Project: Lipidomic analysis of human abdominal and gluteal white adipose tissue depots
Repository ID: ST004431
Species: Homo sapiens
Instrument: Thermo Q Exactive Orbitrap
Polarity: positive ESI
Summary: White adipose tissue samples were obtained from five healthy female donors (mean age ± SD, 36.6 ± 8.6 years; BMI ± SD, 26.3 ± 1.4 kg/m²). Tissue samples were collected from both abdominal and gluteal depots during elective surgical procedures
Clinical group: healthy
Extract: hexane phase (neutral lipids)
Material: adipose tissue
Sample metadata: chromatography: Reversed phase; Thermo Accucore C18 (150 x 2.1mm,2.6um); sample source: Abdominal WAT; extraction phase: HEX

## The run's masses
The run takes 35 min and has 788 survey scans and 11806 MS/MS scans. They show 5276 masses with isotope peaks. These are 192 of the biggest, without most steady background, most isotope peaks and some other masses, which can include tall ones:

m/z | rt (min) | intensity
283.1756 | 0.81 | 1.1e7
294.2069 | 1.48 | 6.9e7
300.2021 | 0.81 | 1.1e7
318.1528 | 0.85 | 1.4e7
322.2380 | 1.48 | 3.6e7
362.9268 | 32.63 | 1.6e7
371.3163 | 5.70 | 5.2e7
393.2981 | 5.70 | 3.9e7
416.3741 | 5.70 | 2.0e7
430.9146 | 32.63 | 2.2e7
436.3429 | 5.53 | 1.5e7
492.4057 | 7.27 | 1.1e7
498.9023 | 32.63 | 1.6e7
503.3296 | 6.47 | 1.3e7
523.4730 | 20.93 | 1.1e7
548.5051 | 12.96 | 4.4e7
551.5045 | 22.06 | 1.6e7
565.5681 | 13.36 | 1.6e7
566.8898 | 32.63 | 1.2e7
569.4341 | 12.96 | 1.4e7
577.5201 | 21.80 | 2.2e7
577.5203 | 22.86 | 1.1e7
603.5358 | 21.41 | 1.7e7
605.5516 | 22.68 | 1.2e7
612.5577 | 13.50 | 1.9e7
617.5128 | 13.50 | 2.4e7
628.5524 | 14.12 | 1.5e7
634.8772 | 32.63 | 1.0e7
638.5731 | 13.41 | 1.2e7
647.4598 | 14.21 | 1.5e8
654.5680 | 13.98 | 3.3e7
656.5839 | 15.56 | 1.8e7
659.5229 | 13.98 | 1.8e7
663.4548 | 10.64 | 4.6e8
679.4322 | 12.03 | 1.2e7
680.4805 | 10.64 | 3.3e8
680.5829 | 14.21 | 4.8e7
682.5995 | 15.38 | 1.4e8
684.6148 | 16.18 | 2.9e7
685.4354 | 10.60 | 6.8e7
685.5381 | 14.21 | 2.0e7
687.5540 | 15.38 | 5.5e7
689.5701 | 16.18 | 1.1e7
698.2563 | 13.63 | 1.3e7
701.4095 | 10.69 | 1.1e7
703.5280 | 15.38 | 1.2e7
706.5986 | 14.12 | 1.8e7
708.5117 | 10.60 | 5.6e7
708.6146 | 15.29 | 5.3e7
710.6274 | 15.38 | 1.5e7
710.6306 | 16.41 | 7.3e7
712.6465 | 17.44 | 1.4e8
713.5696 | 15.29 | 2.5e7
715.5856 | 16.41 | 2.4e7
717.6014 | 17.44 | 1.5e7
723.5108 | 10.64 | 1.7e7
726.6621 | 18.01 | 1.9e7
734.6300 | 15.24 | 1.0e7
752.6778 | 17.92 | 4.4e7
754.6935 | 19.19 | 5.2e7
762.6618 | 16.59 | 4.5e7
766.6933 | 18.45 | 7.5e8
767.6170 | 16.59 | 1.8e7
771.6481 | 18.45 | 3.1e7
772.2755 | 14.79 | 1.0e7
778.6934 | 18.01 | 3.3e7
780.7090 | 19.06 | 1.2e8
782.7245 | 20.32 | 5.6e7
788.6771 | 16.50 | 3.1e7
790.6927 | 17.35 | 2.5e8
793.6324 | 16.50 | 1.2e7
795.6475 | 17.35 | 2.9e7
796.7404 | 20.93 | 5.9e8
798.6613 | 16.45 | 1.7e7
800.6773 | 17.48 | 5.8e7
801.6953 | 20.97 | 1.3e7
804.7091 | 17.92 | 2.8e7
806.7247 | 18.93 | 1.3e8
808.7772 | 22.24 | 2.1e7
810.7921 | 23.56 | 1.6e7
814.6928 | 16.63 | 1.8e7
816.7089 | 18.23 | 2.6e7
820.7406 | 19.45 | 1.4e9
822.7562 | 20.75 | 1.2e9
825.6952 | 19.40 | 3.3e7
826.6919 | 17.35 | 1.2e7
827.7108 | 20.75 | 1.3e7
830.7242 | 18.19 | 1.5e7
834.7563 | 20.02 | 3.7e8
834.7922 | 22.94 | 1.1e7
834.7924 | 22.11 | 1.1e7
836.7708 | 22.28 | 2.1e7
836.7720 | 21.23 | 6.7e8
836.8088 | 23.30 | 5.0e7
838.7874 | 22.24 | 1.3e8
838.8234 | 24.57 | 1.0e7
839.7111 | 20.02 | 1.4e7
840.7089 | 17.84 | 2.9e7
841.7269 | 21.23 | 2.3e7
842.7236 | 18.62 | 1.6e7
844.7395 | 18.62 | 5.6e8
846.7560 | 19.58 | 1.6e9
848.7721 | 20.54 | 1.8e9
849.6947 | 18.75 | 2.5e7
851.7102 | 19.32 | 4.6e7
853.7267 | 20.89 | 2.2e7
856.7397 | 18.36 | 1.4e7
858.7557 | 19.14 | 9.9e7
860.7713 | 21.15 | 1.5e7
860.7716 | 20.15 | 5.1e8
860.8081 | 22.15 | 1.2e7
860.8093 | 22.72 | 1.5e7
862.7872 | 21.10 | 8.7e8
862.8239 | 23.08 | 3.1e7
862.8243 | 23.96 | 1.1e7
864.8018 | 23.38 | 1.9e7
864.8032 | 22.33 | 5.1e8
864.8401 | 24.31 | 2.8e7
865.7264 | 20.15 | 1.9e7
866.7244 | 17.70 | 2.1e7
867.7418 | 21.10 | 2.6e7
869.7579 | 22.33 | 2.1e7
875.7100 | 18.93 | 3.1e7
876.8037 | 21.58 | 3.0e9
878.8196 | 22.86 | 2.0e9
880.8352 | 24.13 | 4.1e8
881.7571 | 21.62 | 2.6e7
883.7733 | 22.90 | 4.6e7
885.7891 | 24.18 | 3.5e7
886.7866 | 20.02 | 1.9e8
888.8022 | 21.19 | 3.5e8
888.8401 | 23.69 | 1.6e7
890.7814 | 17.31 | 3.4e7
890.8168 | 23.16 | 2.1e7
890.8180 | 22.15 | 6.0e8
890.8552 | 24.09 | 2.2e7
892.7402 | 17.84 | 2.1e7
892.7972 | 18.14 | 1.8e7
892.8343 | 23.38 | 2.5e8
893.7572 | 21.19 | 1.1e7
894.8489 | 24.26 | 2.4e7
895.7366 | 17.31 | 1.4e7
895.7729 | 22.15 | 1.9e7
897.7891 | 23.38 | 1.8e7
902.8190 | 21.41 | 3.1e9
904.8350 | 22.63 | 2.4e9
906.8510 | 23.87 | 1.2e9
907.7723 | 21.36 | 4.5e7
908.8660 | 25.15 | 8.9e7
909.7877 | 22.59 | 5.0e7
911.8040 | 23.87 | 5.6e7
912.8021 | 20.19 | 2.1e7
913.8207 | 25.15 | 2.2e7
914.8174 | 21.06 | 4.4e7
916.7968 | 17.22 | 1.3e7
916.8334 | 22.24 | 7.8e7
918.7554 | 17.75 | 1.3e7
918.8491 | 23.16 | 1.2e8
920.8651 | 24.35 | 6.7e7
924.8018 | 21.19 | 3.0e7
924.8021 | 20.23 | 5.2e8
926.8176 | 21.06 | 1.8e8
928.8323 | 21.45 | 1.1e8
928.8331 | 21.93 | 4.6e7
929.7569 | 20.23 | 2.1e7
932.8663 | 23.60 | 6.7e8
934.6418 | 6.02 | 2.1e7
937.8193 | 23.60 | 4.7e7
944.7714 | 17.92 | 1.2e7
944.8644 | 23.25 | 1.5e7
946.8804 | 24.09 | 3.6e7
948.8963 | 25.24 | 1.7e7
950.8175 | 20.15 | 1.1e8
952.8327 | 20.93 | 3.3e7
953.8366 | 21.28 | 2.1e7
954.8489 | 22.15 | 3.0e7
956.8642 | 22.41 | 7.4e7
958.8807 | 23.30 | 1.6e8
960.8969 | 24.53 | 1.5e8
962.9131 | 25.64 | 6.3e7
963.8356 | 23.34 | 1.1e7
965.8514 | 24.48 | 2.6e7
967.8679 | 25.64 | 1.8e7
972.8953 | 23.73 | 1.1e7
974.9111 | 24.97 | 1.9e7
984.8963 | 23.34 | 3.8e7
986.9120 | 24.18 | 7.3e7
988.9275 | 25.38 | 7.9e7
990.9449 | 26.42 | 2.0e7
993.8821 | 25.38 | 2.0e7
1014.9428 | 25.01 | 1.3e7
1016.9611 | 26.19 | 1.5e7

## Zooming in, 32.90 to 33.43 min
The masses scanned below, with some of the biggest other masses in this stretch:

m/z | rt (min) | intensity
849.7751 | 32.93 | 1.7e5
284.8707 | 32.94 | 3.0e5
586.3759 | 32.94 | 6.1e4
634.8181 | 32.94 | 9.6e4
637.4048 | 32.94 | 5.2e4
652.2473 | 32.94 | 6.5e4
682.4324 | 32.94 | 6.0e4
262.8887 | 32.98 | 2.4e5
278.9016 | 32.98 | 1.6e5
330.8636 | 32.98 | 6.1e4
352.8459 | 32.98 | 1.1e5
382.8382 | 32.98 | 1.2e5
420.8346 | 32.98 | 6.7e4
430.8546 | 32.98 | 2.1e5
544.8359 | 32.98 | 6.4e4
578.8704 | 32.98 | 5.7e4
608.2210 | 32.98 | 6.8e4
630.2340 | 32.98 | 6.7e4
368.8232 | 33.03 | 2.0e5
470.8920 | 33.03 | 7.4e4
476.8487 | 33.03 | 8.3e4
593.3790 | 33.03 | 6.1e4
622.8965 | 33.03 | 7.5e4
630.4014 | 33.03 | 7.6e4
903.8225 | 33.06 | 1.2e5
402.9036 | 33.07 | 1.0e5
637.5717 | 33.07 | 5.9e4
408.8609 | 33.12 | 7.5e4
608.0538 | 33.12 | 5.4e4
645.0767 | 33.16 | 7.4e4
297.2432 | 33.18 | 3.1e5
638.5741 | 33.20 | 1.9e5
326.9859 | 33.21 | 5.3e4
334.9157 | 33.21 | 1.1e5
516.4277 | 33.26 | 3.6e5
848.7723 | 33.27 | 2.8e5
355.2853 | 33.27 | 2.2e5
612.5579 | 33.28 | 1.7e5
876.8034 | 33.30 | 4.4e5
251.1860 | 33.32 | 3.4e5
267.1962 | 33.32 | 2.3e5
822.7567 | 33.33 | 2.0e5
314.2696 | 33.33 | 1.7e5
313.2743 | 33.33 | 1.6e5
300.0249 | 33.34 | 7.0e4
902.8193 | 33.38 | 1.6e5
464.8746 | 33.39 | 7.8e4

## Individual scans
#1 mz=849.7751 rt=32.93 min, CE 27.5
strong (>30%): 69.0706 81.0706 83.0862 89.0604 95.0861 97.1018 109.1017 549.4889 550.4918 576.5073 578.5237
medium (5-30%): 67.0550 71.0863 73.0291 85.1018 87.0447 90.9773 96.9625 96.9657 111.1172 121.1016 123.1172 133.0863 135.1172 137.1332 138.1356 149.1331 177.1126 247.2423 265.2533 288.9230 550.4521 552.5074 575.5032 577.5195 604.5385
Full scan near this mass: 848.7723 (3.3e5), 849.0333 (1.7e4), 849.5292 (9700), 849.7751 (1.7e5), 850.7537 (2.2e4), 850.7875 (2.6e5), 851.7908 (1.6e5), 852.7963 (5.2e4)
Composition C53H102NO6+; not identified further. What was isolated is the M+1 isotope of that ion.

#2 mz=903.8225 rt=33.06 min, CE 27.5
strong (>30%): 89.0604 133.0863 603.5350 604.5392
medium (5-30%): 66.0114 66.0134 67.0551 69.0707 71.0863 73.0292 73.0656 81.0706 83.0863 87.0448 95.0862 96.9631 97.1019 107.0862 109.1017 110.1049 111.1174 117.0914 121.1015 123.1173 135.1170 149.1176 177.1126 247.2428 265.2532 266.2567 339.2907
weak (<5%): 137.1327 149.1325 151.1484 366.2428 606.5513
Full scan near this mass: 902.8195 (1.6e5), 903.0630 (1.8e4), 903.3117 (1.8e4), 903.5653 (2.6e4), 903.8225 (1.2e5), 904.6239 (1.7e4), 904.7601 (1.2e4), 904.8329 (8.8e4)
Composition C57H108NO6+; not identified further. What was isolated is the M+1 isotope of that ion.

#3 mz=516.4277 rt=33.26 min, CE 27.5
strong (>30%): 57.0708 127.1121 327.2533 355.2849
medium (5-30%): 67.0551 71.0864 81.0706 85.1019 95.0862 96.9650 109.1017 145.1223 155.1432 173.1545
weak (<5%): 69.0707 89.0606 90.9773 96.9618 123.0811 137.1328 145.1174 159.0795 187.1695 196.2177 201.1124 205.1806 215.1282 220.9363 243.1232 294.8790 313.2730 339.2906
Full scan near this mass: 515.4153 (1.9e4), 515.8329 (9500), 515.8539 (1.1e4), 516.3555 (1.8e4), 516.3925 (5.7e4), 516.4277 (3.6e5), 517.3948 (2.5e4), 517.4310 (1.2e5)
C29H58NO6+; most likely C29H54O6 as [M+NH4]+. No structure assigned. Class: Glycerolipids.
Annotated peaks: m/z 57.0708 C4H9+ | m/z 67.0551 C5H7+ | m/z 69.0707 C5H9+ | m/z 71.0864 C5H11+ | m/z 81.0706 C6H9+ | m/z 85.1019 C6H13+ | m/z 95.0862 C7H11+ | m/z 109.1017 C8H13+ | m/z 127.1121 C8H15O+ | m/z 145.1223 C8H17O2+ | m/z 155.1432 C10H19O+ | m/z 173.1545 C10H21O2+ | m/z 205.1806 C11H25O3+ | m/z 243.1232 C12H19O5+ | m/z 355.2849 C21H39O4+ loss of C8H19NO2

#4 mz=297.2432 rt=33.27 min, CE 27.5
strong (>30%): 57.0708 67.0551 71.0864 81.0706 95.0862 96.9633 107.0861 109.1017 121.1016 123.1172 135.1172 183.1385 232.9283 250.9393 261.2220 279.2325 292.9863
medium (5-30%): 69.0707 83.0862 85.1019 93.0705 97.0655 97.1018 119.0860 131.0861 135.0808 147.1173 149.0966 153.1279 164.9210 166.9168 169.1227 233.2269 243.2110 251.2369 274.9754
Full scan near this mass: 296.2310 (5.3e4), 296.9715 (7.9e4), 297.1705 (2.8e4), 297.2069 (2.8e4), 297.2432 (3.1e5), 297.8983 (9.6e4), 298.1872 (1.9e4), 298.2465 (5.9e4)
Composition C18H33O3+; not identified further.
Annotated peaks: m/z 57.0708 C4H9+ | m/z 67.0551 C5H7+ | m/z 69.0707 C5H9+ | m/z 71.0864 C5H11+ | m/z 81.0706 C6H9+ | m/z 83.0862 C6H11+ | m/z 85.1019 C6H13+ | m/z 93.0705 C7H9+ | m/z 95.0862 C7H11+ | m/z 97.0655 C6H9O+ | m/z 97.1018 C7H13+ | m/z 107.0861 C8H11+ loss of C10H22O3 | m/z 109.1017 C8H13+ loss of C10H20O3 | m/z 119.0860 C9H11+ | m/z 131.0861 C10H11+ | m/z 135.0808 C9H11O+ | m/z 147.1173 C11H15+ | m/z 149.0966 C10H13O+ | m/z 153.1279 C10H17O+ loss of C8H16O2 | m/z 169.1227 C10H17O2+ loss of C8H16O | m/z 183.1385 C11H19O2+ loss of C7H14O | m/z 233.2269 C17H29+ loss of CH2O2 + H2O | m/z 243.2110 C18H27+ loss of 3 H2O | m/z 261.2220 C18H29O+ loss of 2 H2O | m/z 279.2325 C18H31O2+ loss of H2O

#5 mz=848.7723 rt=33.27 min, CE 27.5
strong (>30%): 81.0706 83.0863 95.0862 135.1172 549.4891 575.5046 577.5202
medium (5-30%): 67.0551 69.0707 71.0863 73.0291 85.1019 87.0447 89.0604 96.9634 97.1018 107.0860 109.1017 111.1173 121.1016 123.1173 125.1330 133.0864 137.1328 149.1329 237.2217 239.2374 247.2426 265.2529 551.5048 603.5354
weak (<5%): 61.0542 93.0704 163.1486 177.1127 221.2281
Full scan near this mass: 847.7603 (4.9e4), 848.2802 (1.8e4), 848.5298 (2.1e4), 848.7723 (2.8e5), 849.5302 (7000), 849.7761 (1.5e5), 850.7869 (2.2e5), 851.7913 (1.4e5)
Level 3: TG 50:2 | C53H98O6 | [M+NH4]+.
Annotated peaks: m/z 67.0551 C5H7+ | m/z 69.0707 C5H9+ | m/z 71.0863 C5H11+ | m/z 73.0291 C3H5O2+ | m/z 81.0706 C6H9+ | m/z 83.0863 C6H11+ | m/z 85.1019 C6H13+ | m/z 87.0447 C4H7O2+ | m/z 93.0704 C7H9+ | m/z 95.0862 C7H11+ | m/z 97.1018 C7H13+ | m/z 107.0860 C8H11+ | m/z 109.1017 C8H13+ | m/z 111.1173 C8H15+ | m/z 125.1330 C9H17+ | m/z 137.1328 C10H17+ | m/z 149.1329 C11H17+ | m/z 163.1486 C12H19+ | m/z 221.2281 C16H29+ | m/z 237.2217 C16H29O+ | m/z 239.2374 C16H31O+ | m/z 247.2426 C18H31+ | m/z 265.2529 C18H33O+ | m/z 549.4891 C35H65O4+ | m/z 551.5048 C35H67O4+ | m/z 575.5046 C37H67O4+ | m/z 577.5202 C37H69O4+ | m/z 603.5354 C39H71O4+

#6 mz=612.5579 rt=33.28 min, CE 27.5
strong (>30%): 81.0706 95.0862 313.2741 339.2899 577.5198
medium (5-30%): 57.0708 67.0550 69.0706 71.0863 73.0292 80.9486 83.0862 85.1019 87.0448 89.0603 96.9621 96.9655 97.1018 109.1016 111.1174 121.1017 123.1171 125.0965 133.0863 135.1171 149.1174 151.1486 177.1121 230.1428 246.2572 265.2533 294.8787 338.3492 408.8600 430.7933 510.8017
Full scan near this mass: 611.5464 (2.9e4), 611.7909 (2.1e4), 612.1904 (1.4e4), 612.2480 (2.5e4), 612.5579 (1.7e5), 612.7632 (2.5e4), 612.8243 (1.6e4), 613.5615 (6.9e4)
Level 3: DG 16:0_18:1 | C37H70O5 | [M+NH4]+. Double-bond positions are not determined.
Annotated peaks: m/z 57.0708 C4H9+ | m/z 67.0550 C5H7+ | m/z 69.0706 C5H9+ | m/z 71.0863 C5H11+ | m/z 73.0292 C3H5O2+ | m/z 81.0706 C6H9+ | m/z 83.0862 C6H11+ | m/z 85.1019 C6H13+ | m/z 87.0448 C4H7O2+ | m/z 95.0862 C7H11+ | m/z 97.1018 C7H13+ | m/z 109.1016 C8H13+ | m/z 111.1174 C8H15+ | m/z 125.0965 C8H13O+ | m/z 149.1174 C7H17O3+ | m/z 151.1486 C11H19+ | m/z 265.2533 C18H33O+ | m/z 313.2741 C19H37O3+ | m/z 339.2899 C21H39O3+ | m/z 577.5198 C37H69O4+ loss of H2O + NH3

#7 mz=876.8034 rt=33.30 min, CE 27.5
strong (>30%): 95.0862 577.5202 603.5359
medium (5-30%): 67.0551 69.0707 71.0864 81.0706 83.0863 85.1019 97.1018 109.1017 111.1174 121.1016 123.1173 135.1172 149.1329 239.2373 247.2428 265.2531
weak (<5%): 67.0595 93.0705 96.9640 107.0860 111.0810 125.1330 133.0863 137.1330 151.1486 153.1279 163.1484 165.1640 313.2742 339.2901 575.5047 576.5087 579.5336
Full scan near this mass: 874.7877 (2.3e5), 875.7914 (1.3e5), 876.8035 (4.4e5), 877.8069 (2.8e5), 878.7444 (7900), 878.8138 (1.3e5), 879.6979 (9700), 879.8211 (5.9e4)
Level 3: TG 52:2 | C55H102O6 | [M+NH4]+. Only the total of carbons and double bonds is known.
Annotated peaks: m/z 67.0551 C5H7+ | m/z 69.0707 C5H9+ | m/z 71.0864 C5H11+ | m/z 81.0706 C6H9+ | m/z 83.0863 C6H11+ | m/z 85.1019 C6H13+ | m/z 95.0862 C7H11+ | m/z 97.1018 C7H13+ | m/z 107.0860 C8H11+ | m/z 109.1017 C8H13+ | m/z 111.1174 C8H15+ | m/z 149.1329 C11H17+ | m/z 239.2373 C16H31O+ | m/z 247.2428 C18H31+ | m/z 265.2531 C18H33O+ | m/z 339.2901 C21H39O3+ | m/z 577.5202 C37H69O4+ | m/z 603.5359 C39H71O4+

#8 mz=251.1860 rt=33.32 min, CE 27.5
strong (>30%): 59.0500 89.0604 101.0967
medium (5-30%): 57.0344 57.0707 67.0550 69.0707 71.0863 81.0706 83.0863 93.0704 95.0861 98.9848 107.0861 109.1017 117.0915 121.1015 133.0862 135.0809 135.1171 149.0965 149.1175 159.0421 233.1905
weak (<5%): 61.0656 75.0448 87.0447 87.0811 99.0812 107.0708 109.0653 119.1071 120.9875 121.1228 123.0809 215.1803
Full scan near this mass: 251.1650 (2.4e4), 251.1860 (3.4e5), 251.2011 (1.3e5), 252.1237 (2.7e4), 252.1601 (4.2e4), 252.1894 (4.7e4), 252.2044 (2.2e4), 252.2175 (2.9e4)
C12H27O5+; most likely C12H26O5 as [M+H]+. No structure assigned.
Annotated peaks: m/z 57.0344 C3H5O+ | m/z 57.0707 C4H9+ loss of C8H18O5 | m/z 59.0500 C3H7O+ loss of C9H20O4 | m/z 61.0656 C3H9O+ loss of C9H18O4 | m/z 67.0550 C5H7+ | m/z 69.0707 C5H9+ | m/z 71.0863 C5H11+ loss of C7H16O5 | m/z 81.0706 C6H9+ | m/z 83.0863 C6H11+ | m/z 89.0604 C4H9O2+ loss of C8H18O3 | m/z 93.0704 C7H9+ | m/z 95.0861 C7H11+ | m/z 101.0967 C6H13O+ loss of C6H14O4 | m/z 107.0861 C8H11+ | m/z 109.1017 C8H13+ | m/z 117.0915 C6H13O2+ loss of C6H14O3 | m/z 133.0862 C6H13O3+ loss of C6H14O2 | m/z 135.0809 C9H11O+ | m/z 149.0965 C10H13O+ | m/z 149.1175 C7H17O3+ loss of C5H10O2

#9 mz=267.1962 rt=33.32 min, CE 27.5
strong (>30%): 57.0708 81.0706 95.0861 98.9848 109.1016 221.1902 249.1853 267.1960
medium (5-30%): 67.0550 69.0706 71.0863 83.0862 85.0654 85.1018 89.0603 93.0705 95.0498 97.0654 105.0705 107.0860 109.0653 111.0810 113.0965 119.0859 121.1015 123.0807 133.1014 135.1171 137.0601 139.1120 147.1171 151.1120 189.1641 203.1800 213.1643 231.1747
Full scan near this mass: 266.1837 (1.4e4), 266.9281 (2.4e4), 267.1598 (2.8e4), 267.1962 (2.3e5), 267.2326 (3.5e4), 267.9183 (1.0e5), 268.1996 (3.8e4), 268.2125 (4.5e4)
Composition C16H27O3+; not identified further.
Annotated peaks: m/z 57.0708 C4H9+ | m/z 67.0550 C5H7+ | m/z 69.0706 C5H9+ loss of C11H18O3 | m/z 71.0863 C5H11+ loss of C11H16O3 | m/z 81.0706 C6H9+ loss of C10H18O3 | m/z 83.0862 C6H11+ loss of C10H16O3 | m/z 85.0654 C5H9O+ loss of C11H18O2 | m/z 85.1018 C6H13+ loss of C10H14O3 | m/z 93.0705 C7H9+ loss of C9H18O3 | m/z 95.0498 C6H7O+ loss of C10H20O2 | m/z 95.0861 C7H11+ loss of C9H16O3 | m/z 97.0654 C6H9O+ loss of C10H18O2 | m/z 105.0705 C8H9+ loss of C8H18O3 | m/z 107.0860 C8H11+ loss of C8H16O3 | m/z 109.0653 C7H9O+ loss of C9H18O2 | m/z 109.1016 C8H13+ loss of C8H14O3 | m/z 111.0810 C7H11O+ loss of C9H16O2 | m/z 113.0965 C7H13O+ loss of C9H14O2 | m/z 119.0859 C9H11+ loss of C7H16O3 | m/z 123.0807 C8H11O+ loss of C8H16O2 | m/z 133.1014 C10H13+ loss of C6H14O3 | m/z 137.0601 C8H9O2+ loss of C8H18O | m/z 139.1120 C9H15O+ loss of C7H12O2 | m/z 147.1171 C11H15+ loss of C5H12O3 | m/z 151.1120 C10H15O+ loss of C6H12O2 | m/z 189.1641 C14H21+ loss of C2H6O3 | m/z 203.1800 C15H23+ loss of CH2O2 + H2O | m/z 213.1643 C16H21+ loss of 3 H2O | m/z 221.1902 C15H25O+ loss of CH2O2 | m/z 231.1747 C16H23O+ loss of 2 H2O | m/z 249.1853 C16H25O2+ loss of H2O | m/z 267.1960 precursor

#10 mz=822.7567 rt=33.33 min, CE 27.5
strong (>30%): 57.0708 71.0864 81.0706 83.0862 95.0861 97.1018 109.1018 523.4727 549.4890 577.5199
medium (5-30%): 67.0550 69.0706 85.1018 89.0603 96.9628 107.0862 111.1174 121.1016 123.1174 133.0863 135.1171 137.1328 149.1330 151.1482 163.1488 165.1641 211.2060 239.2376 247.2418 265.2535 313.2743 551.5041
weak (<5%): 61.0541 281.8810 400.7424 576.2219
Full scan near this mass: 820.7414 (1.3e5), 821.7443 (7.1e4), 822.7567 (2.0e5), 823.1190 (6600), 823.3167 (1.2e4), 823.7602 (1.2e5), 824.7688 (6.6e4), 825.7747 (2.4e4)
triacylglycerol; TG 48:1; C51H96O6; [M+NH4]+. Sum composition; the individual chains are not resolved.
Annotated peaks: m/z 57.0708 C4H9+ | m/z 67.0550 C5H7+ | m/z 69.0706 C5H9+ | m/z 71.0864 C5H11+ | m/z 81.0706 C6H9+ | m/z 83.0862 C6H11+ | m/z 85.1018 C6H13+ | m/z 95.0861 C7H11+ | m/z 97.1018 C7H13+ | m/z 107.0862 C8H11+ | m/z 109.1018 C8H13+ | m/z 111.1174 C8H15+ | m/z 137.1328 C10H17+ | m/z 149.1330 C11H17+ | m/z 151.1482 C11H19+ | m/z 163.1488 C12H19+ | m/z 165.1641 C12H21+ | m/z 211.2060 C14H27O+ | m/z 239.2376 C16H31O+ | m/z 265.2535 C18H33O+ | m/z 313.2743 C19H37O3+ | m/z 549.4890 C35H65O4+ | m/z 551.5041 C35H67O4+ | m/z 577.5199 C37H69O4+

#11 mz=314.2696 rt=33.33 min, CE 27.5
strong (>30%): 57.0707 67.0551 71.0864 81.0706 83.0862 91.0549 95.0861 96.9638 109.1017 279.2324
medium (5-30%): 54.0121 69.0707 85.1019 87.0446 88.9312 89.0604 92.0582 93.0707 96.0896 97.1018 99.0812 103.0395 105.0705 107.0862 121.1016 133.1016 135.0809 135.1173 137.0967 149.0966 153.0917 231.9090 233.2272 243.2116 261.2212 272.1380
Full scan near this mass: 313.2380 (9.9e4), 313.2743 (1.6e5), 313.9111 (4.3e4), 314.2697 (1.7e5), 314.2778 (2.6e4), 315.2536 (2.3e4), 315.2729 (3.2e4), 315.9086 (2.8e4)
C18H36NO3+; most likely C18H32O3 as [M+NH4]+. No structure assigned.
Annotated peaks: m/z 57.0707 C4H9+ | m/z 67.0551 C5H7+ | m/z 69.0707 C5H9+ | m/z 71.0864 C5H11+ | m/z 81.0706 C6H9+ | m/z 83.0862 C6H11+ | m/z 85.1019 C6H13+ | m/z 87.0446 C4H7O2+ | m/z 91.0549 C7H7+ | m/z 93.0707 C7H9+ | m/z 95.0861 C7H11+ | m/z 97.1018 C7H13+ | m/z 99.0812 C6H11O+ | m/z 103.0395 C4H7O3+ | m/z 105.0705 C8H9+ | m/z 107.0862 C8H11+ | m/z 109.1017 C8H13+ | m/z 133.1016 C10H13+ | m/z 135.0809 C9H11O+ | m/z 137.0967 C9H13O+ | m/z 149.0966 C10H13O+ | m/z 153.0917 C9H13O2+ | m/z 233.2272 C17H29+ | m/z 243.2116 C18H27+ | m/z 279.2324 C18H31O2+ loss of H2O + NH3

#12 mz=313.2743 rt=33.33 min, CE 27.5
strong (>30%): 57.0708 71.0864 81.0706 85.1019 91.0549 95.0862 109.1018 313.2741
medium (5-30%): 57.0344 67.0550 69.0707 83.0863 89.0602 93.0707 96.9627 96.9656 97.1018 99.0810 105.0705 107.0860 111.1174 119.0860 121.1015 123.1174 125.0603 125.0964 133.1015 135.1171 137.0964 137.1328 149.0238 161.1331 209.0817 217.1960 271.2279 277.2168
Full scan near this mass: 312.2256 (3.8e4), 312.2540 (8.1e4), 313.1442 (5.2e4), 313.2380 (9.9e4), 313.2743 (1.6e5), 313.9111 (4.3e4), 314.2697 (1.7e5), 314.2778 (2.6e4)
Composition C19H37O3+; not identified further. May be an in-source fragment.
Annotated peaks: m/z 57.0344 C3H5O+ | m/z 57.0708 C4H9+ | m/z 67.0550 C5H7+ | m/z 69.0707 C5H9+ | m/z 71.0864 C5H11+ | m/z 81.0706 C6H9+ | m/z 83.0863 C6H11+ | m/z 85.1019 C6H13+ | m/z 91.0549 C7H7+ | m/z 93.0707 C7H9+ | m/z 95.0862 C7H11+ | m/z 97.1018 C7H13+ | m/z 99.0810 C6H11O+ | m/z 105.0705 C8H9+ | m/z 107.0860 C8H11+ | m/z 109.1018 C8H13+ | m/z 111.1174 C8H15+ | m/z 119.0860 C9H11+ | m/z 125.0603 C7H9O2+ | m/z 125.0964 C8H13O+ loss of C11H24O2 | m/z 133.1015 C10H13+ | m/z 137.0964 C9H13O+ | m/z 137.1328 C10H17+ loss of C9H20O3 | m/z 161.1331 C12H17+ | m/z 217.1960 C16H25+ | m/z 271.2279 C16H31O3+ loss of C3H6 | m/z 313.2741 precursor

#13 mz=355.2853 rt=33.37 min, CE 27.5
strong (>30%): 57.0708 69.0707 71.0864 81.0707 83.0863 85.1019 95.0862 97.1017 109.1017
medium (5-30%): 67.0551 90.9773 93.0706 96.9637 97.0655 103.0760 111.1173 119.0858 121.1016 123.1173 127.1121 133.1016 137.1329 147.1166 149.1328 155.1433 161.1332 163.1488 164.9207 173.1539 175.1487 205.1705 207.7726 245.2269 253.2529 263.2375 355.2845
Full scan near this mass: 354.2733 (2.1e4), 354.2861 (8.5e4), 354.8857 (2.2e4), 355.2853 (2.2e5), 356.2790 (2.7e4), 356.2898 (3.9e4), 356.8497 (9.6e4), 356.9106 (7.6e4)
Composition C21H39O4+; not identified further. May be an in-source fragment.
Annotated peaks: m/z 57.0708 C4H9+ | m/z 67.0551 C5H7+ | m/z 69.0707 C5H9+ | m/z 71.0864 C5H11+ | m/z 81.0707 C6H9+ | m/z 83.0863 C6H11+ | m/z 85.1019 C6H13+ | m/z 93.0706 C7H9+ | m/z 95.0862 C7H11+ | m/z 97.0655 C6H9O+ | m/z 97.1017 C7H13+ | m/z 103.0760 C5H11O2+ | m/z 109.1017 C8H13+ | m/z 111.1173 C8H15+ | m/z 119.0858 C9H11+ | m/z 127.1121 C8H15O+ | m/z 133.1016 C10H13+ | m/z 137.1329 C10H17+ | m/z 147.1166 C11H15+ | m/z 149.1328 C11H17+ | m/z 155.1433 C10H19O+ | m/z 161.1332 C12H17+ | m/z 163.1488 C12H19+ loss of C9H20O4 | m/z 173.1539 C10H21O2+ loss of C11H18O2 | m/z 175.1487 C13H19+ | m/z 245.2269 C18H29+ | m/z 263.2375 C18H31O+ loss of C3H8O3 | m/z 355.2845 precursor

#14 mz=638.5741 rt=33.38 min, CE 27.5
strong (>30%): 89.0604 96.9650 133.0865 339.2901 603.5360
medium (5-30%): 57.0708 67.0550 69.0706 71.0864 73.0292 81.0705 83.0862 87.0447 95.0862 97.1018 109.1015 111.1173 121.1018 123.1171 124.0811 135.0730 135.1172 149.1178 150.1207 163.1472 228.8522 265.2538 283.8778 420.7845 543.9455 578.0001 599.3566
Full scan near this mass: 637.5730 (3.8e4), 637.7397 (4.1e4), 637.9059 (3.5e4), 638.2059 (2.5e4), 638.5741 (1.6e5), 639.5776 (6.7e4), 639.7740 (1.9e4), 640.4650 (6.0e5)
The fragments point to diacylglycerol: DG 18:1_18:1, C39H72O5, [M+NH4]+.
Annotated peaks: m/z 57.0708 C4H9+ | m/z 67.0550 C5H7+ | m/z 69.0706 C5H9+ | m/z 71.0864 C5H11+ | m/z 73.0292 C3H5O2+ | m/z 81.0705 C6H9+ | m/z 83.0862 C6H11+ | m/z 87.0447 C4H7O2+ | m/z 95.0862 C7H11+ | m/z 97.1018 C7H13+ | m/z 109.1015 C8H13+ | m/z 111.1173 C8H15+ | m/z 149.1178 C7H17O3+ | m/z 265.2538 C18H33O+ | m/z 339.2901 C21H39O3+ | m/z 603.5360 C39H71O4+ loss of H2O + NH3

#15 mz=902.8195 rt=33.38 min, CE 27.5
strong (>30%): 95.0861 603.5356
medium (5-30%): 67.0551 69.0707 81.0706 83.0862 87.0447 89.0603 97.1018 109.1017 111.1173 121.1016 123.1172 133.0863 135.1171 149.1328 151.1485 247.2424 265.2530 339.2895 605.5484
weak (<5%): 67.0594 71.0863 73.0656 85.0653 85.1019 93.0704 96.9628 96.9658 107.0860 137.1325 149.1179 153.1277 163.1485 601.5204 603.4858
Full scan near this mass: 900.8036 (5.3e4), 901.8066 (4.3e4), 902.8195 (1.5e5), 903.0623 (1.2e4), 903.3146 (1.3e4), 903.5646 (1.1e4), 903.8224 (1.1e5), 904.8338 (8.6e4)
[M+NH4]+ of TG 54:3, C57H104O6 (rule-based lipid annotation). Sum composition; the individual chains are not resolved.
Annotated peaks: m/z 67.0551 C5H7+ | m/z 69.0707 C5H9+ | m/z 71.0863 C5H11+ | m/z 81.0706 C6H9+ | m/z 83.0862 C6H11+ | m/z 87.0447 C4H7O2+ | m/z 95.0861 C7H11+ | m/z 97.1018 C7H13+ | m/z 107.0860 C8H11+ | m/z 109.1017 C8H13+ | m/z 111.1173 C8H15+ | m/z 149.1328 C11H17+ | m/z 151.1485 C11H19+ | m/z 247.2424 C18H31+ | m/z 265.2530 C18H33O+ | m/z 601.5204 C39H69O4+ | m/z 603.5356 C39H71O4+

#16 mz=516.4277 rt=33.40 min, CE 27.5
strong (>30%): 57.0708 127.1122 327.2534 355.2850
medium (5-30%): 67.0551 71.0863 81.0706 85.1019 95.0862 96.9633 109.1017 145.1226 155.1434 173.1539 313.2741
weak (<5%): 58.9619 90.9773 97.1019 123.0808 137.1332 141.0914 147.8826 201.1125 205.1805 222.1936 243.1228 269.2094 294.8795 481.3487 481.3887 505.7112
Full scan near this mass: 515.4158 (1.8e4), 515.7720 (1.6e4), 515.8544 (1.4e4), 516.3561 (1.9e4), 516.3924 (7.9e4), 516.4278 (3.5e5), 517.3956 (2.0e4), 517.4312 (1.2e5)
C29H58NO6+; most likely C29H54O6 as [M+NH4]+. No structure assigned. Class: Glycerolipids.
Annotated peaks: m/z 57.0708 C4H9+ | m/z 67.0551 C5H7+ | m/z 71.0863 C5H11+ | m/z 81.0706 C6H9+ | m/z 85.1019 C6H13+ | m/z 95.0862 C7H11+ | m/z 109.1017 C8H13+ | m/z 127.1122 C8H15O+ | m/z 137.1332 C10H17+ | m/z 145.1226 C8H17O2+ | m/z 155.1434 C10H19O+ | m/z 173.1539 C10H21O2+ | m/z 313.2741 C19H37O3+ | m/z 327.2534 C19H35O4+ loss of C10H23NO2 | m/z 355.2850 C21H39O4+ loss of C8H19NO2

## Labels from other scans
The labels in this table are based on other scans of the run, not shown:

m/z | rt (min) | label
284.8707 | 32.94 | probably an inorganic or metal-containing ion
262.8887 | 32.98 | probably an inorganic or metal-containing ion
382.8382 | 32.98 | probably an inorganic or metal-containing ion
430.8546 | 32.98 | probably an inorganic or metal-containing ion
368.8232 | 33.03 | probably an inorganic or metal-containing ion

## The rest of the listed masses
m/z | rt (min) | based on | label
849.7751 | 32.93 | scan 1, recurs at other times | perhaps an isotope peak of C53H102NO6+ (perhaps background, or a peak's tail)
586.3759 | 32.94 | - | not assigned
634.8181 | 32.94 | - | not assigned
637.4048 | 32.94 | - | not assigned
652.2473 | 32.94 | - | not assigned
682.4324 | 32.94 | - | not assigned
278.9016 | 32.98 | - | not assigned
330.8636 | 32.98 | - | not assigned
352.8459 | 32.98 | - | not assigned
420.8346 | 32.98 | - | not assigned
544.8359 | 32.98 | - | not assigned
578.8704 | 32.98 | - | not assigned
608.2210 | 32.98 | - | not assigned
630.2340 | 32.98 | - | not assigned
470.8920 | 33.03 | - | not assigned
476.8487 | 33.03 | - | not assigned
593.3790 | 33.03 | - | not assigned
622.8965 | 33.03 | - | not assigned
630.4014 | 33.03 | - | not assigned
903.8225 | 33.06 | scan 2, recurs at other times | perhaps an isotope peak of C57H108NO6+ (perhaps background, or a peak's tail)
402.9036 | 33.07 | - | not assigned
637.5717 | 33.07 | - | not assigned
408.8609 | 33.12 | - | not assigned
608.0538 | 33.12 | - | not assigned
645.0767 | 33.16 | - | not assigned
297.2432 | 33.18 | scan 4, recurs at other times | C18H33O3+ (perhaps background, or a peak's tail)
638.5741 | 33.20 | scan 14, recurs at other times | DG 18:1_18:1, C39H72O5 [M+NH4]+ (perhaps background, or a peak's tail)
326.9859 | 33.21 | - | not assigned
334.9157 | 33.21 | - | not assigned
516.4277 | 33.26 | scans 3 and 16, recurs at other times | probably C29H54O6 [M+NH4]+ (perhaps background, or a peak's tail)
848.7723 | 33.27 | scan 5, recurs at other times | TG 50:2, C53H98O6 [M+NH4]+ (perhaps background, or a peak's tail)
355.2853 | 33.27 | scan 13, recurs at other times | C21H39O4+ (perhaps background, or a peak's tail)
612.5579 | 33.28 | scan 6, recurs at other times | DG 16:0_18:1, C37H70O5 [M+NH4]+ (perhaps background, or a peak's tail)
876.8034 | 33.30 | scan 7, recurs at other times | TG 52:2, C55H102O6 [M+NH4]+ (perhaps background, or a peak's tail)
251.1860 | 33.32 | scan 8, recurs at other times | probably C12H26O5 [M+H]+ (perhaps background, or a peak's tail)
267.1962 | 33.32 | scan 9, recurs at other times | C16H27O3+ (perhaps background, or a peak's tail)
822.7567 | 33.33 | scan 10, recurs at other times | TG 48:1, C51H96O6 [M+NH4]+ (perhaps background, or a peak's tail)
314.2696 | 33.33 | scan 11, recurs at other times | probably C18H32O3 [M+NH4]+ (perhaps background, or a peak's tail)
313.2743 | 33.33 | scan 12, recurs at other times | C19H37O3+ (perhaps background, or a peak's tail)
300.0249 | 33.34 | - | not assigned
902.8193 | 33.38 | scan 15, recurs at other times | TG 54:3, C57H104O6 [M+NH4]+ (perhaps background, or a peak's tail)
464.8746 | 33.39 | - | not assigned